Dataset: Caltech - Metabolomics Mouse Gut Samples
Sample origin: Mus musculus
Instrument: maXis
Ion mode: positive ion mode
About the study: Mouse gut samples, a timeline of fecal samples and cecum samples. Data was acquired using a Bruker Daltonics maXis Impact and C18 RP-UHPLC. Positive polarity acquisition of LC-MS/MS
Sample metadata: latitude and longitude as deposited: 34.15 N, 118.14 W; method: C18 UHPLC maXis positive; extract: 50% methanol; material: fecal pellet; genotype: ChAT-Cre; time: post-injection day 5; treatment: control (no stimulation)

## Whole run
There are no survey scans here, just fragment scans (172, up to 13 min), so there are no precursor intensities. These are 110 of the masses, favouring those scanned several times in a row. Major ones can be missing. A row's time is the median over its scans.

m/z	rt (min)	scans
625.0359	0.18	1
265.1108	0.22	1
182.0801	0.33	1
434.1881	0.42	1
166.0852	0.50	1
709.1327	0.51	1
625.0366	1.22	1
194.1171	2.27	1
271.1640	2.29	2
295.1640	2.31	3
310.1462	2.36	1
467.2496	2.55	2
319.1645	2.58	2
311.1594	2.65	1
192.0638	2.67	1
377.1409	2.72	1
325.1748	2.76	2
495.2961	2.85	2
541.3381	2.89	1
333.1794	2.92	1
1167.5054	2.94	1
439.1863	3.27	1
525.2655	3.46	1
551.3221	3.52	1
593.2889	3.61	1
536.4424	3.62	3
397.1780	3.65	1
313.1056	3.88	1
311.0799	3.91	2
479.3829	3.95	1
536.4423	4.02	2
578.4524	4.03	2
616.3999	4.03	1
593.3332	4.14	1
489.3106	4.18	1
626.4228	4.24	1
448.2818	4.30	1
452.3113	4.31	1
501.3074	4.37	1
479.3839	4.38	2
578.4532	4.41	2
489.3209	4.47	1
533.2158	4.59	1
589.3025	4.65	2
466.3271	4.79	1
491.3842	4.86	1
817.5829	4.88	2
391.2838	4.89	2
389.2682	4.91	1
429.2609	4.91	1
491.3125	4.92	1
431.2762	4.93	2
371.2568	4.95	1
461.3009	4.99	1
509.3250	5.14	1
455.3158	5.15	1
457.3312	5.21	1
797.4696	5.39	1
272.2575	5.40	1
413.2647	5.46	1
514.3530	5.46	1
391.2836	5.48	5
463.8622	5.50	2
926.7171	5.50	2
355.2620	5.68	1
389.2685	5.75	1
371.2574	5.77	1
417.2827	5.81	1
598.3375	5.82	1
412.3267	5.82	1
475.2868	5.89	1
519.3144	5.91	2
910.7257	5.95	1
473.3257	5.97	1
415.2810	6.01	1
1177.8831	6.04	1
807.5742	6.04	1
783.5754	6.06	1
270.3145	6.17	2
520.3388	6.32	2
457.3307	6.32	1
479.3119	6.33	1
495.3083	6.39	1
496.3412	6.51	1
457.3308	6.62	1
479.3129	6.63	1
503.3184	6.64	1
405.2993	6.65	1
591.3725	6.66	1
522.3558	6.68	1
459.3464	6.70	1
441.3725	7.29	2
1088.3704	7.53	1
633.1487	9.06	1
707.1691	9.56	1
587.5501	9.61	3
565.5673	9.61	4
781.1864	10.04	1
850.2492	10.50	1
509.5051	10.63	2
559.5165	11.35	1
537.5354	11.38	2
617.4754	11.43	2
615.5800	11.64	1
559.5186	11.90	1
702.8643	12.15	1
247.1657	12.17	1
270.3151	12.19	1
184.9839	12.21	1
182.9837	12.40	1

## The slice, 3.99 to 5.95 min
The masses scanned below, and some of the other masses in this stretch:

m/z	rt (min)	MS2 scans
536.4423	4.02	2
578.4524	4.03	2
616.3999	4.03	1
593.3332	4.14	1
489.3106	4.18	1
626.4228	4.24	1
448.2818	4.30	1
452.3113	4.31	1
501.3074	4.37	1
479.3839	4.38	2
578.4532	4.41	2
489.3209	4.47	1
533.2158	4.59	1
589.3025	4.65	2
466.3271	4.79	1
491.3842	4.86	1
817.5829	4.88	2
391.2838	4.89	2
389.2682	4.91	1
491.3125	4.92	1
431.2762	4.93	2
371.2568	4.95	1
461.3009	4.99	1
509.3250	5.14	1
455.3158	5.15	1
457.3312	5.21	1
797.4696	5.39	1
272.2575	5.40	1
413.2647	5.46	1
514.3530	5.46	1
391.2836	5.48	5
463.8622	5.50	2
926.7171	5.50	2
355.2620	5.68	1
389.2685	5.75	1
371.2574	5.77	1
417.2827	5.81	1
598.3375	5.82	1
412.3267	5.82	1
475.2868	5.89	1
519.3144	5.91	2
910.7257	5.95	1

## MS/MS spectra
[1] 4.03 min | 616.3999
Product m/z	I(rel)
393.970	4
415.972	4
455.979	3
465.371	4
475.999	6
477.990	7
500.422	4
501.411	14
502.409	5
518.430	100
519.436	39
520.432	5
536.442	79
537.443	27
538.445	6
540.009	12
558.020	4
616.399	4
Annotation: Ion C31H58N3O7S+, likely [M+H]+ of C31H57N3O7S; structure open. Confidence 0.80. Likely class: Steroids and steroid derivatives.
Peak formulas, by exact mass:
500.422 = C28H58N3O2S+
501.411 = C29H57O6+
502.409 = C28H56NO6+
518.430 = C31H56N3O3+
616.399 = C31H58N3O7S+ (precursor)
Ranked candidates for C31H57N3O7S [M+H]+:
CC(CCC(=O)NCCCCNCCCN)C1CCC2C3C(O)CC4CC(OS(=O)(=O)O)CCC4(C)C3CC(O)C12C (in silico) (0.11)
CC(CCC(=O)NCCCNCCCCN)C1CCC2C3C(O)CC4CC(OS(=O)(=O)O)CCC4(C)C3CC(O)C12C (in silico) (0.05)
CC(CCC(=O)NCCCCNCCCN)C1CCC2C3C(OS(=O)(=O)O)CC4CC(O)CCC4(C)C3CC(O)C12C (in silico) (0.05)
none of these (0.79)

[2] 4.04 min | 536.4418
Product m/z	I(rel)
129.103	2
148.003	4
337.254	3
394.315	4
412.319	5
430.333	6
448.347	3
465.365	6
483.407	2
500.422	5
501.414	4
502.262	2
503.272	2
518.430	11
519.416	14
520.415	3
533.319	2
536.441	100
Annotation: Composition C31H58N3O4+; not identified further. This scan alone may not settle the call.

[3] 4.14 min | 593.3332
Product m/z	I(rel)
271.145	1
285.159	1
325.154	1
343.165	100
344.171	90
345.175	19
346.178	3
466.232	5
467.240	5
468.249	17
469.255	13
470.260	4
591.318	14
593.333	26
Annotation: Ion C33H45N4O6+, likely [M+H]+ of C33H44N4O6; structure open. Confidence 0.88. Likely class: Tetrapyrroles and derivatives.
Peak formulas, by exact mass:
343.165 = C19H23N2O4+
344.171 = C19H24N2O4+•
466.232 = C26H32N3O5+
467.240 = C28H35O6+
469.255 = C28H37O6+
593.333 = C33H45N4O6+ (precursor)
Ranked candidates for C33H44N4O6 [M+H]+:
CCC1=C(C)C(=O)NC1CC1=NC(=Cc2[nH]c(CC3NC(=O)C(CC)C3C)c(C)c2CCC(=O)O)C(CCC(=O)O)=C1C (in silico) (0.12)
CCC=C(C)C(Cc1[nH]c(C=C2N=C(CC3NC(=O)C(C)=C3CC)C(C)=C2CCC(=O)O)c(CCC(=O)O)c1C)NC=O (0.04)
none of these (0.84)

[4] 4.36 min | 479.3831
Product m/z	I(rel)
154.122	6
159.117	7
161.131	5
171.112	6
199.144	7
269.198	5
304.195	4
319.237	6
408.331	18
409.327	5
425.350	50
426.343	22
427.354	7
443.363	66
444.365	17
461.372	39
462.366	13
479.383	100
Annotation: [M+H]+ of C28H50N2O4; probably Putrescine-CA, CC(CCC(=O)NCCCCN)C1CCC2C3C(O)CC4CC(O)CCC4(C)C3CC(O)C12C or a near isomer. Confidence 0.87.
Peak formulas, by exact mass:
154.122 = C9H16NO+
159.117 = C12H15+
161.131 = C12H17+
171.112 = C8H15N2O2+
199.144 = C10H19N2O2+
319.237 = C19H31N2O2+
408.331 = C24H44N2O3+•
409.327 = C25H45O4+
425.350 = C28H45N2O+
443.363 = C28H47N2O2+
461.372 = C28H49N2O3+
479.383 = C28H51N2O4+ (precursor)
Ranked candidates for C28H50N2O4 [M+H]+:
Putrescine-CA, CC(CCC(=O)NCCCCN)C1CCC2C3C(O)CC4CC(O)CCC4(C)C3CC(O)C12C (0.47)
CC(CCC(=O)NCCCCN)C1CCC2C3C(O)C(O)C4CC(O)CCC4(C)C3CCC12C (in silico) (0.03)
none of these (0.50)

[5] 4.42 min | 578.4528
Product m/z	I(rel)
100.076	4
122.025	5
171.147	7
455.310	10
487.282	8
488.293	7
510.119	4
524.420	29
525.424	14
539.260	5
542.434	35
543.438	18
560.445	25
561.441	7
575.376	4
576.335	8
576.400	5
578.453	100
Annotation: Best ion formula, uncertain: C33H60N3O5+. This scan alone may not settle the call.

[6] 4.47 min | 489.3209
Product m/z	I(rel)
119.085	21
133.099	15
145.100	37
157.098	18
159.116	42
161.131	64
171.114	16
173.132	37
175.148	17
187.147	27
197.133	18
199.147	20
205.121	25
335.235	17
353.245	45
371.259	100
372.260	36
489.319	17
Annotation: Ion C29H45O6+, likely [M+H]+ of C29H44O6; structure open. This scan alone may not settle the call. Confidence 0.71.
Peak formulas, by exact mass:
119.085 = C9H11+
145.100 = C11H13+
159.116 = C12H15+
161.131 = C12H17+
173.132 = C13H17+
175.148 = C13H19+
187.147 = C14H19+
199.147 = C15H19+
205.121 = C13H17O2+
353.245 = C24H33O2+
489.319 = C29H45O6+ (precursor)
Ranked candidates for C29H44O6 [M+H]+:
CC1(C)CCC2(C(=O)O)CCC3=C(CCC4C3(C)CCC3C4(C)CC(O)C(O)C3(C)C(=O)O)C2C1 (0.23)
none of these (0.77)

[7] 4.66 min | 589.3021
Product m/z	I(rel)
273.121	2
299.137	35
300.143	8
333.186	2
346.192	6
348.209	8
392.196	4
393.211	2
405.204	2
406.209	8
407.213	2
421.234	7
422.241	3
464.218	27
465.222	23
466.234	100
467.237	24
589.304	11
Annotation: Ion C33H41N4O6+, likely [M+H]+ of C33H40N4O6; structure open. Confidence 0.84.
Peak formulas, by exact mass:
299.137 = C17H19N2O3+
348.209 = C15H30N3O6+
406.209 = C24H28N3O3+
465.222 = C28H33O6+
589.304 = C33H41N4O6+ (precursor)
Ranked candidates for C33H40N4O6 [M+H]+:
CC=C1C(=CC2=NC(=Cc3[nH]c(CC4NC(=O)C(CC)=C4C)c(C)c3CCC(=O)O)C(CCC(=O)O)=C2C)NC(=O)C1C (in silico) (0.13)
none of these (0.87)

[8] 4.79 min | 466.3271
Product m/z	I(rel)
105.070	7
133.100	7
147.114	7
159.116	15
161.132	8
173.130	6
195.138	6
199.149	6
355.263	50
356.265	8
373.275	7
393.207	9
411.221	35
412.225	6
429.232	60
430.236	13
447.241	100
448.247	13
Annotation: Composition C25H44N3O5+; not identified further. This scan alone may not settle the call. Much of the strong signal is not assigned to this ion.

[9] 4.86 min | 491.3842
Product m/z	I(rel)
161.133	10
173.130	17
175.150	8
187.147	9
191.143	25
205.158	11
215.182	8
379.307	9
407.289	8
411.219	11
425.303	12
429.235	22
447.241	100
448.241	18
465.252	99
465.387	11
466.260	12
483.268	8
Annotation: Not annotated.

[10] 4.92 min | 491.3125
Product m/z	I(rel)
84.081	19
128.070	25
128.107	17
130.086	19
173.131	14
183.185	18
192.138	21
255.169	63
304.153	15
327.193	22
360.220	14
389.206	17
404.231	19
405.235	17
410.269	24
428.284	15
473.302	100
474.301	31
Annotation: Best ion formula, uncertain: C27H43N2O6+. This scan alone may not settle the call. Confidence 0.73.
Peak formulas, by exact mass:
128.070 = C6H10NO2+
130.086 = C6H12NO2+
173.131 = C13H17+
183.185 = C11H23N2+
192.138 = C12H18NO+
255.169 = C13H23N2O3+
304.153 = C17H22NO4+
327.193 = C21H27O3+
389.206 = C21H29N2O5+
404.231 = C27H32O3+•
405.235 = C22H33N2O5+
410.269 = C26H36NO3+
428.284 = C22H40N2O6+•

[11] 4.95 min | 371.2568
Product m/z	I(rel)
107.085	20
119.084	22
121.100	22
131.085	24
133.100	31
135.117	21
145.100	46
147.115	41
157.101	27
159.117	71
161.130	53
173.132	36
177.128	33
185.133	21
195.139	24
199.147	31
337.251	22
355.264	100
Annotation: Composition C24H35O3+; not identified further. Confidence 0.96. Likely class: Steroids and steroid derivatives.
Peak formulas, by exact mass:
107.085 = C8H11+
121.100 = C9H13+
131.085 = C10H11+
133.100 = C10H13+
135.117 = C10H15+
145.100 = C11H13+
157.101 = C12H13+
159.117 = C12H15+
173.132 = C13H17+
199.147 = C15H19+
Ranked candidates for C24H38O5 [M+H-2H2O]+:
CC(CCC(=O)O)C1CCC2C3C(O)C(=O)C4CC(O)CCC4(C)C3CCC12C (0.10)
none of these (0.90)

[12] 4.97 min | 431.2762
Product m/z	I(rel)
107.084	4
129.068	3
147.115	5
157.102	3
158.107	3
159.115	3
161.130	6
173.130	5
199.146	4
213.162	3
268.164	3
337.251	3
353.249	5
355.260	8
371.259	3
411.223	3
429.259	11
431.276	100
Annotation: Composition C24H40NaO5+; not identified further. Confidence 0.96.
Peak formulas, by exact mass:
147.115 = C11H15+
159.115 = C12H15+
213.162 = C16H21+
337.251 = C24H33O+
431.276 = C24H40NaO5+ (precursor)

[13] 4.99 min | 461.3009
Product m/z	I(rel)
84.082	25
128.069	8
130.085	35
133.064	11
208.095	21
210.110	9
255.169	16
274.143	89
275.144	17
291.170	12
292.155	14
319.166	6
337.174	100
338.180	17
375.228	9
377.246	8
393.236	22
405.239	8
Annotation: Ion C26H41N2O5+, likely [M+H]+ of C26H40N2O5; structure open. Confidence 0.86.
Peak formulas, by exact mass:
128.069 = C6H10NO2+
130.085 = C6H12NO2+
133.064 = C9H9O+
208.095 = C11H14NO3+
255.169 = C13H23N2O3+
274.143 = C16H20NO3+
291.170 = C16H23N2O3+
337.174 = C17H25N2O5+
393.236 = C21H33N2O5+

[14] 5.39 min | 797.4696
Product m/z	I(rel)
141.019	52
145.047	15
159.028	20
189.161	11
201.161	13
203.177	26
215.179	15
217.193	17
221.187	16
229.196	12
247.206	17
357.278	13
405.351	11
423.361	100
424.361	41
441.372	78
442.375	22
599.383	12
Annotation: [M+H]+ of C42H68O14; a weak lead is Soyasaponin III, CC1(C)CC(O)C2(C)CCC3(C)C(=CCC4C5(C)CCC(OC6OC(C(=O)O)C(O)C(O)C6OC6OC(CO)C(O)C(O)C6O)C(C)(CO)C5CCC43C)C2C1 or something close to it. Confidence 0.67. Likely class: Prenol lipids.
Peak formulas, by exact mass:
159.028 = C6H7O5+
203.177 = C15H23+
215.179 = C16H23+
217.193 = C16H25+
357.278 = C24H37O2+
405.351 = C30H45+
423.361 = C30H47O+
441.372 = C30H49O2+

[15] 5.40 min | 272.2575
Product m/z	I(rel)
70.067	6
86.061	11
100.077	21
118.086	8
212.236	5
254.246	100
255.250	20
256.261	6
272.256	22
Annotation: Ion C16H34NO2+, likely [M+H]+ of C16H33NO2; structure open. Confidence 0.81.
Peak formulas, by exact mass:
118.086 = C5H12NO2+
212.236 = C14H30N+
254.246 = C16H32NO+
272.256 = C16H34NO2+ (precursor)
Ranked candidates for C16H33NO2 [M+H]+:
CCCCCCCCCCCCN1CCOC(O)C1 (in silico) (0.11)
none of these (0.89)

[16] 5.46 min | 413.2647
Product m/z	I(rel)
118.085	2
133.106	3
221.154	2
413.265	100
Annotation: Best ion formula, uncertain: C24H38NaO4+.

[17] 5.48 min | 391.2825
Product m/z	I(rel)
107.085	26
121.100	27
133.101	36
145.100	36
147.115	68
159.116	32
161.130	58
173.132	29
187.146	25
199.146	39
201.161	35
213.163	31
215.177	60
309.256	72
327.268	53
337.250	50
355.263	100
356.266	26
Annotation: 12-Ketolithocholic acid, C24H38O4, [M+H]+, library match (level 2). SMILES C(CC(C)C1CCC2C3CCC4CC(O)CCC4(C)C3CC(=O)C12C)C(=O)O. (Steroids and steroid derivatives).
Peak formulas, by exact mass:
107.085 = C8H11+
121.100 = C9H13+
133.101 = C10H13+
145.100 = C11H13+
147.115 = C11H15+
159.116 = C12H15+
173.132 = C13H17+
187.146 = C14H19+
199.146 = C15H19+
213.163 = C16H21+
215.177 = C16H23+
309.256 = C23H33+
327.268 = C23H35O+
337.250 = C24H33O+
355.263 = C24H35O2+

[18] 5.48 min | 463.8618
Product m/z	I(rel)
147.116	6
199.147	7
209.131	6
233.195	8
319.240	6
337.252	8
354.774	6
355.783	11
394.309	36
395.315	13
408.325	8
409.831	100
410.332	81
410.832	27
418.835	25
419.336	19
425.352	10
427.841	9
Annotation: Precursor loses 3 H2O to 409.831. By mass alone: 147.116 C11H15+.

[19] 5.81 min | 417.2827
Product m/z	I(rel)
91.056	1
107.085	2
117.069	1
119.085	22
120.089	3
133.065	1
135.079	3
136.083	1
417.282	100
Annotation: Best ion formula, uncertain: C20H42NaO7+. This ion alone may not settle the call. Confidence 0.69.
Peak formulas, by exact mass:
107.085 = C8H11+
119.085 = C9H11+
133.065 = C9H9O+
135.079 = C9H11O+
417.282 = C20H42NaO7+ (precursor)

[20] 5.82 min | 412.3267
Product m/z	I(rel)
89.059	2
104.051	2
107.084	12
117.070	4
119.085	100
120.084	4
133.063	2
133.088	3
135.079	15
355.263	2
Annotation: [M+NH4]+ of C20H42O7; best candidate, uncertain: CCCCCCCCOCCOCCOCCOCCOCCOCCO. Confidence 0.54. Likely class: Organooxygen compounds.
Peak formulas, by exact mass:
107.084 = C8H11+
119.085 = C9H11+
135.079 = C9H11O+
Ranked candidates for C20H42O7 [M+NH4]+:
CCCCCCCCOCCOCCOCCOCCOCCOCCO (0.54)
none of these (0.46)

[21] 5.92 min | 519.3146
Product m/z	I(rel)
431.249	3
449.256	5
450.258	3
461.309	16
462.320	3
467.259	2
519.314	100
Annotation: Best ion formula, uncertain: C25H44N4NaO6+. This scan alone may not settle the call. Confidence 0.82.
Peak formulas, by exact mass:
450.258 = C23H36N3O6+
462.320 = C25H42N4O4+•
519.314 = C25H44N4NaO6+ (precursor)

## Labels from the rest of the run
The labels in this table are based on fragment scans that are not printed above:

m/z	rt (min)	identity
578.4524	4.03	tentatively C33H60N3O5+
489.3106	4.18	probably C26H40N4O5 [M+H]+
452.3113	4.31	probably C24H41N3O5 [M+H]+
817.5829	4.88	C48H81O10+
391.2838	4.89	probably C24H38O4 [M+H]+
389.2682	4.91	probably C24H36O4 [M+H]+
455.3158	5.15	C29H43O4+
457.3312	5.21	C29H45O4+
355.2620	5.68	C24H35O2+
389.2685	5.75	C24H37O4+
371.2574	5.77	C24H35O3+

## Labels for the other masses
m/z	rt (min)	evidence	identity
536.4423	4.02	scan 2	probably C31H58N3O4+
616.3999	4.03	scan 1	probably C31H57N3O7S [M+H]+
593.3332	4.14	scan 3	probably C33H44N4O6 [M+H]+
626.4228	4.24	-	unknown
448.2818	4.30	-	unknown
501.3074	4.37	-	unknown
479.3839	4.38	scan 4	likely Putrescine-CA or an isomer, C28H50N2O4 [M+H]+
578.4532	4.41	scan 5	tentatively C33H60N3O5+
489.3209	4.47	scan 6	probably C29H44O6 [M+H]+
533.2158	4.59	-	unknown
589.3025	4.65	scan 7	probably C33H40N4O6 [M+H]+
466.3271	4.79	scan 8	probably C25H44N3O5+ (the spectrum may be mixed)
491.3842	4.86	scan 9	unknown
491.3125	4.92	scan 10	tentatively C27H43N2O6+
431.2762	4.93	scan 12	C24H40NaO5+
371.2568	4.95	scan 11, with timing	probably [M+H-H2O]+ of the molecule that gives 389.2682 (C24H36O4)
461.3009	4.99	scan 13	probably C26H40N2O5 [M+H]+
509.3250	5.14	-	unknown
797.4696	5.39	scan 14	tentatively Soyasaponin III or an isomer, C42H68O14 [M+H]+
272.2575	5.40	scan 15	probably C16H33NO2 [M+H]+
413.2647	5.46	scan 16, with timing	probably [M+Na]+ of the molecule that gives 391.2836 (putatively 12-Ketolithocholic acid)
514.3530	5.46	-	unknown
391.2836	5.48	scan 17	putatively 12-Ketolithocholic acid, C24H38O4 [M+H]+
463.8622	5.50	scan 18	unknown
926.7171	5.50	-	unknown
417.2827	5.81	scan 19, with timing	probably [M+Na]+ of the molecule that gives 412.3267 (tentatively CCCCCCCCOCCOCCOCCOCCOCCOCCO), usually a lab contaminant
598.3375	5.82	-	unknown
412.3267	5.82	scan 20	tentatively CCCCCCCCOCCOCCOCCOCCOCCOCCO, C20H42O7 [M+NH4]+, usually a lab contaminant
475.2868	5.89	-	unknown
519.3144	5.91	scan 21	tentatively C25H44N4NaO6+
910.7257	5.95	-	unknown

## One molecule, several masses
- At 4.91 min, 2 masses probably come from one molecule, C24H36O4: 389.2682 [M+H]+ and 371.2568 [M+H-H2O]+.
- At 5.48 min, 2 masses probably come from one molecule, putatively 12-Ketolithocholic acid (C24H38O4): 391.2836 [M+H]+ and 413.2647 [M+Na]+.
- At 5.82 min, 2 masses probably come from one molecule, tentatively CCCCCCCCOCCOCCOCCOCCOCCOCCO (C20H42O7), usually a lab contaminant: 412.3267 [M+NH4]+ and 417.2827 [M+Na]+.